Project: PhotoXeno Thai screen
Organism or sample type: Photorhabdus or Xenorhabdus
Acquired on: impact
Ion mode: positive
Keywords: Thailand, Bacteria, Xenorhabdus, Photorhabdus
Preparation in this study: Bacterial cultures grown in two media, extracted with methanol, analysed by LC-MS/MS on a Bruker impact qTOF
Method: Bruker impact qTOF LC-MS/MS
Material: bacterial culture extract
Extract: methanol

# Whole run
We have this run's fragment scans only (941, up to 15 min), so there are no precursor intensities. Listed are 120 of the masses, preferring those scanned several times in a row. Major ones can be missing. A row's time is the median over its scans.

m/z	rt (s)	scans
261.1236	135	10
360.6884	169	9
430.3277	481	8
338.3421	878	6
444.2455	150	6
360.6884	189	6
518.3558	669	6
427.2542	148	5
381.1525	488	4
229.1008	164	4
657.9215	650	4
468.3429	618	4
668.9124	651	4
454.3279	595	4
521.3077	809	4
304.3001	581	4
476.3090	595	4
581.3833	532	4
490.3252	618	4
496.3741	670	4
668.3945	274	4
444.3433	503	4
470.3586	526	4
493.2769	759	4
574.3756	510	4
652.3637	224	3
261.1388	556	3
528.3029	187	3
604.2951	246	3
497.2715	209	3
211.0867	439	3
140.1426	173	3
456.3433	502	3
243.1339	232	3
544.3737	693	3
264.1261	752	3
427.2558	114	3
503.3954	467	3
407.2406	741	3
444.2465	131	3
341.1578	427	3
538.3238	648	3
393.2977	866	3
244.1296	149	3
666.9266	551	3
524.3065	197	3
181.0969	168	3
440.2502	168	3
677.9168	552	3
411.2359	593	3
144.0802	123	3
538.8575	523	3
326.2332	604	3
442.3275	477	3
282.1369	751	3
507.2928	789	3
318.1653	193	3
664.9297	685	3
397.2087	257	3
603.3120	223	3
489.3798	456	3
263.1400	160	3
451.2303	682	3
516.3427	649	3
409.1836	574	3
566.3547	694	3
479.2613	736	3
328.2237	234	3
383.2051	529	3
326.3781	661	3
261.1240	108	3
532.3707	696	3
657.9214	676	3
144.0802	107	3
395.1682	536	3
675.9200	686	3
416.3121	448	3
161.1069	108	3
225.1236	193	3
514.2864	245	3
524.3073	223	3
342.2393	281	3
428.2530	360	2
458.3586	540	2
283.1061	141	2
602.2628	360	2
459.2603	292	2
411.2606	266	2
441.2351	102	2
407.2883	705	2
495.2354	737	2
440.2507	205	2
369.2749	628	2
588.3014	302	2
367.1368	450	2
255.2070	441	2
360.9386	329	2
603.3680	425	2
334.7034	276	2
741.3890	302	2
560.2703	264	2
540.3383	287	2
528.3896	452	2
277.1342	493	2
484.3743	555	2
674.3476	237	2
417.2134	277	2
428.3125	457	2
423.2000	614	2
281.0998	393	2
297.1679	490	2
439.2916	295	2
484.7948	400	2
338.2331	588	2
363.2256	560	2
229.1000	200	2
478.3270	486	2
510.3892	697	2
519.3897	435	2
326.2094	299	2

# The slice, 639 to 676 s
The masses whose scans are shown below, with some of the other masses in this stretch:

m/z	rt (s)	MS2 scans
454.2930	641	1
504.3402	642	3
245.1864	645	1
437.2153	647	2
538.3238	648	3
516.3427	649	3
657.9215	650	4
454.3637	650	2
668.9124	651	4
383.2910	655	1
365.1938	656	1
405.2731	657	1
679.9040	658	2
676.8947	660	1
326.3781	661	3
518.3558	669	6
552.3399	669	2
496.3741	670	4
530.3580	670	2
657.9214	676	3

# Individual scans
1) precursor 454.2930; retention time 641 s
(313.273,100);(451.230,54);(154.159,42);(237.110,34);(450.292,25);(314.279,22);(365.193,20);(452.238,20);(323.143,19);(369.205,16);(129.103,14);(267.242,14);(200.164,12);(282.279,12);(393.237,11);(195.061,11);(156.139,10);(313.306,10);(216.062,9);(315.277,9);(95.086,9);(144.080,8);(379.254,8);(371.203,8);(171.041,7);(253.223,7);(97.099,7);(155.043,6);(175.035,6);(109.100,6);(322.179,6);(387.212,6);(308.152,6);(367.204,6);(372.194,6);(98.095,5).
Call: Tentatively the lipid LPE 16:0 (C21H44NO7P, [M+H]+). A better scan would help confirm this.
Peak assignments: m/z 95.086 C7H11+; m/z 97.099 C7H13+; m/z 98.095 C6H12N+; m/z 109.100 C8H13+; m/z 144.080 C10H10N+; m/z 154.159 C10H20N+; m/z 175.035 C3H12O6P+; m/z 200.164 C11H22NO2+; m/z 237.110 C13H17O4+; m/z 282.279 C18H36NO+; m/z 313.273 C19H37O3+; m/z 313.306 C20H41O2+; m/z 322.179 C14H29NO5P+; m/z 393.237 C19H38O6P+ loss of C2H7NO

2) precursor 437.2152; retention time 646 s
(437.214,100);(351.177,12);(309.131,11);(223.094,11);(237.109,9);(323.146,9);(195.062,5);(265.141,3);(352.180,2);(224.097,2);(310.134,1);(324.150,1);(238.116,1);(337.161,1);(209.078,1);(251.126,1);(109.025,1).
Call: Tentative formulas, best first: C24H29N4O4+ 0.27. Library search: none.

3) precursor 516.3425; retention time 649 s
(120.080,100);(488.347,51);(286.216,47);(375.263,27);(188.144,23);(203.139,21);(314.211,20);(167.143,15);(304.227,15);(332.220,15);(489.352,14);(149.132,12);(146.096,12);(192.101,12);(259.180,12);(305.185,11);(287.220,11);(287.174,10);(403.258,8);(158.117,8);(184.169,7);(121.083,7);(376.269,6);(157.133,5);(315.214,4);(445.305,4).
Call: C29H46N3O5+; most likely C29H45N3O5 as [M+H]+. No structure assigned. Likely class: Peptidomimetics.
Peak assignments: m/z 146.096 C10H12N+; m/z 149.132 C11H17+; m/z 157.133 C8H17N2O+; m/z 158.117 C8H16NO2+; m/z 167.143 C11H19O+; m/z 184.169 C11H22NO+; m/z 188.144 C13H18N+; m/z 192.101 C11H14NO2+; m/z 203.139 C9H19N2O3+; m/z 259.180 C16H23N2O+; m/z 286.216 C19H28NO+; m/z 287.174 C17H23N2O2+; m/z 304.227 C19H30NO2+; m/z 305.185 C17H25N2O3+; m/z 314.211 C20H28NO2+; m/z 332.220 C20H30NO3+; m/z 488.347 C28H46N3O4+ loss of CO

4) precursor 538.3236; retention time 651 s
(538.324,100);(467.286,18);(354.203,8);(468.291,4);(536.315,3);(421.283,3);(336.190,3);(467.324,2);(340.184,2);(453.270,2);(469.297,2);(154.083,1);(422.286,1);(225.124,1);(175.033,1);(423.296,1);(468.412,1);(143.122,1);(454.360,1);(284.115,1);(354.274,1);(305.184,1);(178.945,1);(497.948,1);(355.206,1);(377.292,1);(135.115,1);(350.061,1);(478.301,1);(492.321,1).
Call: Appears at about the same time as scan 3, and the two masses fit one molecule, C29H45N3O5, as [M+H]+ there and [M+Na]+ here. The ion is then C29H45N3NaO5+.
Peak assignments: m/z 135.115 C10H15+; m/z 478.301 C27H41N3NaO3+ loss of C2H4O2; m/z 492.321 C28H43N3NaO3+ loss of CH2O2; m/z 538.324 C29H45N3NaO5+ (precursor)

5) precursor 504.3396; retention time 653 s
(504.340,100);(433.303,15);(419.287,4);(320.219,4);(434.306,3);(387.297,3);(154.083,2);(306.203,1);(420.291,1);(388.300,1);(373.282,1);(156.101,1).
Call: C26H47N3NaO5+; most likely C26H47N3O5 as [M+Na]+. No structure assigned. A better scan would help confirm this.
Peak assignments: m/z 156.101 C8H14NO2+; m/z 504.340 C26H47N3NaO5+ (precursor)

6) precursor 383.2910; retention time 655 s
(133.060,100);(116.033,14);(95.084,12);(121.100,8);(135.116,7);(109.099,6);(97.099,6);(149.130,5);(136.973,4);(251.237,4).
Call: Tentatively the lipid FA 17:1 amide of asparagine (C21H38N2O4, [M+H]+).
Peak assignments: m/z 95.084 C7H11+; m/z 97.099 C7H13+; m/z 109.099 C8H13+; m/z 116.033 C4H6NO3+; m/z 121.100 C9H13+; m/z 133.060 C4H9N2O3+; m/z 135.116 C10H15+; m/z 149.130 C11H17+; m/z 251.237 C17H31O+

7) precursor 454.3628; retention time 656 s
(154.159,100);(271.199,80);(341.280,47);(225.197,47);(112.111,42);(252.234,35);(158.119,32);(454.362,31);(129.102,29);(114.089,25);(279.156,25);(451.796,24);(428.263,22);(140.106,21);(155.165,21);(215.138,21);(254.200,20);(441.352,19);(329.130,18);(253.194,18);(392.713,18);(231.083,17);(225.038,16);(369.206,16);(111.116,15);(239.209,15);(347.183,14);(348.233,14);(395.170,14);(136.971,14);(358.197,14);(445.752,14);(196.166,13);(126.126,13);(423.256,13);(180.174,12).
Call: Fragments with one fitting formula: 154.159 C10H20N+, 126.126 C8H16N+, 112.111 C7H14N+, 111.116 C8H15+. No confident formula. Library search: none.

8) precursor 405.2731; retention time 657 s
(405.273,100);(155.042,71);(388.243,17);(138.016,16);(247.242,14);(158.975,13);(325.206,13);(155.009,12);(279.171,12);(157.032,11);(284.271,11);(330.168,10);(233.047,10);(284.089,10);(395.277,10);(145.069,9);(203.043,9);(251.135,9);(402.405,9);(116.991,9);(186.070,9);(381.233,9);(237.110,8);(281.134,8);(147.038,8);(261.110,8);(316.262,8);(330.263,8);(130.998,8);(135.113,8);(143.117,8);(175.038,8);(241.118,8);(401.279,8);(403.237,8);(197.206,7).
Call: Elutes with scan 6, and together they fit one molecule, C21H38N2O4, as [M+H]+ there and [M+Na]+ here. That would make the ion C21H38N2NaO4+.
Peak assignments: m/z 116.991 C2HN2O4+; m/z 143.117 C7H15N2O+; m/z 175.038 C10H7O3+; m/z 241.118 C11H17N2O4+; m/z 247.242 C18H31+; m/z 261.110 C13H18NaO4+; m/z 330.263 C18H36NO4+ loss of C3H2NNa; m/z 388.243 C21H35NNaO4+ loss of NH3; m/z 405.273 C21H38N2NaO4+ (precursor)

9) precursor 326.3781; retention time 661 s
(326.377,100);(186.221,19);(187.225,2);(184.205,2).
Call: Didecyl-dimethylammonium, CCCCCCCCCC[N+](C)(C)CCCCCCCCCC or a close isomer (C22H48N, [M]+). Likely class: Organonitrogen compounds.
Peak assignments: m/z 184.205 C12H26N+; m/z 186.221 C12H28N+; m/z 326.377 C22H48N+ (precursor)

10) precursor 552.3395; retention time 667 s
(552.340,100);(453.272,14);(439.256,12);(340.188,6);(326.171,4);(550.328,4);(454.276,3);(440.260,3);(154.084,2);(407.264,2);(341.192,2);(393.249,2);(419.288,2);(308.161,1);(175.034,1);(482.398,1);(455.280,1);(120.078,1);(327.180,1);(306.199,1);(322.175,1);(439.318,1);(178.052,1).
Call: Best ion formula, uncertain: C30H47N3NaO5+.

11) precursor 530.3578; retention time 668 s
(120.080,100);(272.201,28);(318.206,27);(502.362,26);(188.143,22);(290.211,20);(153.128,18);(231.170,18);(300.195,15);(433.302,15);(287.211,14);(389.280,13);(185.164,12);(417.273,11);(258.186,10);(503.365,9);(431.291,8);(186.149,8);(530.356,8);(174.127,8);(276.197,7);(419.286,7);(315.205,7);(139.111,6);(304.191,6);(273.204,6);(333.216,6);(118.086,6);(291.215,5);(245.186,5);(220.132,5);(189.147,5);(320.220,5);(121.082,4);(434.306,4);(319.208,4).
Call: C30H48N3O5+; most likely C30H47N3O5 as [M+H]+. No structure assigned. Likely class: Peptidomimetics.
Peak assignments: m/z 118.086 C5H12NO2+; m/z 139.111 C9H15O+; m/z 153.128 C10H17O+; m/z 174.127 C12H16N+; m/z 185.164 C10H21N2O+; m/z 186.149 C10H20NO2+; m/z 188.143 C13H18N+; m/z 220.132 C13H18NO2+; m/z 258.186 C17H24NO+; m/z 272.201 C18H26NO+; m/z 287.211 C18H27N2O+; m/z 290.211 C18H28NO2+; m/z 300.195 C19H26NO2+; m/z 304.191 C18H26NO3+; m/z 315.205 C19H27N2O2+; m/z 318.206 C19H28NO3+; m/z 320.220 C19H30NO3+; m/z 333.216 C19H29N2O3+; m/z 433.302 C25H41N2O4+ loss of C5H7NO; m/z 502.362 C29H48N3O4+ loss of CO; m/z 530.356 C30H48N3O5+ (precursor)

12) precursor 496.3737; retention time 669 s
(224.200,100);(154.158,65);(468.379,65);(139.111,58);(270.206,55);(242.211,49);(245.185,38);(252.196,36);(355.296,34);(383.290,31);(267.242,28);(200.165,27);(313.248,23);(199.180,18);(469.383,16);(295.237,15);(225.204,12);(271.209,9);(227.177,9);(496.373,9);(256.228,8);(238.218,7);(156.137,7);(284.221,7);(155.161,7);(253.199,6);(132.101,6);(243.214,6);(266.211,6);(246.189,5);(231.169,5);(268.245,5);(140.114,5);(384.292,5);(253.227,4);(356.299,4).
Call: [M+H]+ of C27H49N3O5; probably Xefoampeptide B, CCCCCCCC1CC(=O)NC(CC(C)C)C(=O)NC(CC(C)C)C(=O)NC(C(C)C)C(=O)O1 or a near isomer. Likely class: Peptidomimetics.
Peak assignments: m/z 132.101 C6H14NO2+; m/z 139.111 C9H15O+; m/z 154.158 C10H20N+; m/z 156.137 C9H18NO+; m/z 199.180 C11H23N2O+; m/z 200.165 C11H22NO2+; m/z 224.200 C14H26NO+; m/z 227.177 C17H23+; m/z 231.169 C11H23N2O3+; m/z 242.211 C14H28NO2+; m/z 252.196 C15H26NO2+; m/z 253.227 C15H29N2O+; m/z 256.228 C15H30NO2+; m/z 266.211 C16H28NO2+; m/z 267.242 C16H31N2O+; m/z 270.206 C15H28NO3+; m/z 284.221 C16H30NO3+; m/z 295.237 C17H31N2O2+; m/z 313.248 C17H33N2O3+; m/z 468.379 C26H50N3O4+ loss of CO; m/z 496.373 C27H50N3O5+ (precursor)

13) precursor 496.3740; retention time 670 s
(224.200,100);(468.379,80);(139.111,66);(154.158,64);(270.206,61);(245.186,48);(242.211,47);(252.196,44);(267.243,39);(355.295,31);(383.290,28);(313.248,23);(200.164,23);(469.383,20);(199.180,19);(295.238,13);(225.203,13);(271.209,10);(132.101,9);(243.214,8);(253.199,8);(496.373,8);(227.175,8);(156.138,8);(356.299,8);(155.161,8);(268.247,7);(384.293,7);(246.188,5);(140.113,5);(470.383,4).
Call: [M+H]+ of C27H49N3O5; probably Xefoampeptide B, CCCCCCCC1CC(=O)NC(CC(C)C)C(=O)NC(CC(C)C)C(=O)NC(C(C)C)C(=O)O1 or a near isomer.
Peak assignments: m/z 132.101 C6H14NO2+; m/z 139.111 C9H15O+; m/z 154.158 C10H20N+; m/z 156.138 C9H18NO+; m/z 199.180 C11H23N2O+; m/z 200.164 C11H22NO2+; m/z 224.200 C14H26NO+; m/z 242.211 C14H28NO2+; m/z 252.196 C15H26NO2+; m/z 267.243 C16H31N2O+; m/z 270.206 C15H28NO3+; m/z 295.238 C17H31N2O2+; m/z 313.248 C17H33N2O3+; m/z 468.379 C26H50N3O4+ loss of CO; m/z 496.373 C27H50N3O5+ (precursor)

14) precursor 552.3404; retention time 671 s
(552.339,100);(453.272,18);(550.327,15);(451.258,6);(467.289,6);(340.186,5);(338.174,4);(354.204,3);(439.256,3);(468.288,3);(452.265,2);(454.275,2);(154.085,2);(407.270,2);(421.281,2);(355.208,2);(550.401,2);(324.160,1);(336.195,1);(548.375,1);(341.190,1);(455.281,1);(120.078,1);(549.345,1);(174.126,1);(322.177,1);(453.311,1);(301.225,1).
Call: Elutes with scan 11, and together they fit one molecule, C30H47N3O5, as [M+H]+ there and [M+Na]+ here. So this ion is probably C30H47N3NaO5+.
Peak assignments: m/z 154.085 C8H12NO2+; m/z 324.160 C20H22NO3+; m/z 338.174 C21H24NO3+; m/z 552.339 C30H47N3NaO5+ (precursor)

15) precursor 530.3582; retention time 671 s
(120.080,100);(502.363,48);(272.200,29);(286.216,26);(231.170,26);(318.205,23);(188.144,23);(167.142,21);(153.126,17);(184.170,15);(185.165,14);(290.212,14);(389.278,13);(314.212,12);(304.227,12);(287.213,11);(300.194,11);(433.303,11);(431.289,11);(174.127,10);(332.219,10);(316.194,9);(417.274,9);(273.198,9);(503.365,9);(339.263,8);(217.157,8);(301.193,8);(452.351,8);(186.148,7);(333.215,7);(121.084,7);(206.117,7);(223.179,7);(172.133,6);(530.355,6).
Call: C30H48N3O5+; most likely C30H47N3O5 as [M+H]+. No structure assigned. Likely class: Peptidomimetics. A better scan would help confirm this.
Peak assignments: m/z 153.126 C10H17O+; m/z 167.142 C11H19O+; m/z 172.133 C9H18NO2+; m/z 174.127 C12H16N+; m/z 185.165 C10H21N2O+; m/z 186.148 C10H20NO2+; m/z 188.144 C13H18N+; m/z 206.117 C12H16NO2+; m/z 217.157 C15H21O+; m/z 223.179 C13H23N2O+; m/z 272.200 C18H26NO+; m/z 286.216 C19H28NO+; m/z 290.212 C18H28NO2+; m/z 300.194 C19H26NO2+; m/z 304.227 C19H30NO2+; m/z 314.212 C20H28NO2+; m/z 318.205 C19H28NO3+; m/z 333.215 C19H29N2O3+; m/z 431.289 C25H39N2O4+ loss of C5H9NO; m/z 433.303 C25H41N2O4+ loss of C5H7NO; m/z 502.363 C29H48N3O4+ loss of CO; m/z 530.355 C30H48N3O5+ (precursor)

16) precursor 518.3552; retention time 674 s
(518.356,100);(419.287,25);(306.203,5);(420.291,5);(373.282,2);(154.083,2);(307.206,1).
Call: Appears at about the same time as scan 12, and together they fit one molecule, C27H49N3O5, as [M+H]+ there and [M+Na]+ here. The ion is then C27H49N3NaO5+.

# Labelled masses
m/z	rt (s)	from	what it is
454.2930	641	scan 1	tentatively LPE 16:0, C21H44NO7P [M+H]+
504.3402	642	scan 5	probably C26H47N3O5 [M+Na]+
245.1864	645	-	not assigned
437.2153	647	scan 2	not assigned
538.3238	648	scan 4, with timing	probably [M+Na]+ of the molecule that gives 516.3427 (C29H45N3O5)
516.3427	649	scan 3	probably C29H45N3O5 [M+H]+
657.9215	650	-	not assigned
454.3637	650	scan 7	not assigned
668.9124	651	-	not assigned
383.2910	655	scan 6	tentatively FA 17:1 amide of asparagine, C21H38N2O4 [M+H]+
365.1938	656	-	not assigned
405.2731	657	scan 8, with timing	probably [M+Na]+ of the molecule that gives 383.2910 (tentatively FA 17:1 amide of asparagine)
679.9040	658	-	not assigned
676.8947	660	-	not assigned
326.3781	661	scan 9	Didecyl-dimethylammonium or an isomer, C22H48N [M]+, usually a lab contaminant
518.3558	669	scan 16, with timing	probably [M+Na]+ of the molecule that gives 496.3741 (likely Xefoampeptide B or an isomer)
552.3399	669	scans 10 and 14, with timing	probably [M+Na]+ of the molecule that gives 530.3580 (C30H47N3O5)
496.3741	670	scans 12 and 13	likely Xefoampeptide B or an isomer, C27H49N3O5 [M+H]+
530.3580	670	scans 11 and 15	probably C30H47N3O5 [M+H]+
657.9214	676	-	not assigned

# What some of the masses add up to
- At 649 s, 2 masses probably come from one molecule, C29H45N3O5: 516.3427 [M+H]+ and 538.3238 [M+Na]+.
- At 655 s, 2 masses probably come from one molecule, tentatively FA 17:1 amide of asparagine (C21H38N2O4): 383.2910 [M+H]+ and 405.2731 [M+Na]+.
- At 670 s, 2 masses probably come from one molecule, likely Xefoampeptide B or an isomer (C27H49N3O5): 496.3741 [M+H]+ and 518.3558 [M+Na]+.
- At 670 s, 2 masses probably come from one molecule, C30H47N3O5: 530.3580 [M+H]+ and 552.3399 [M+Na]+.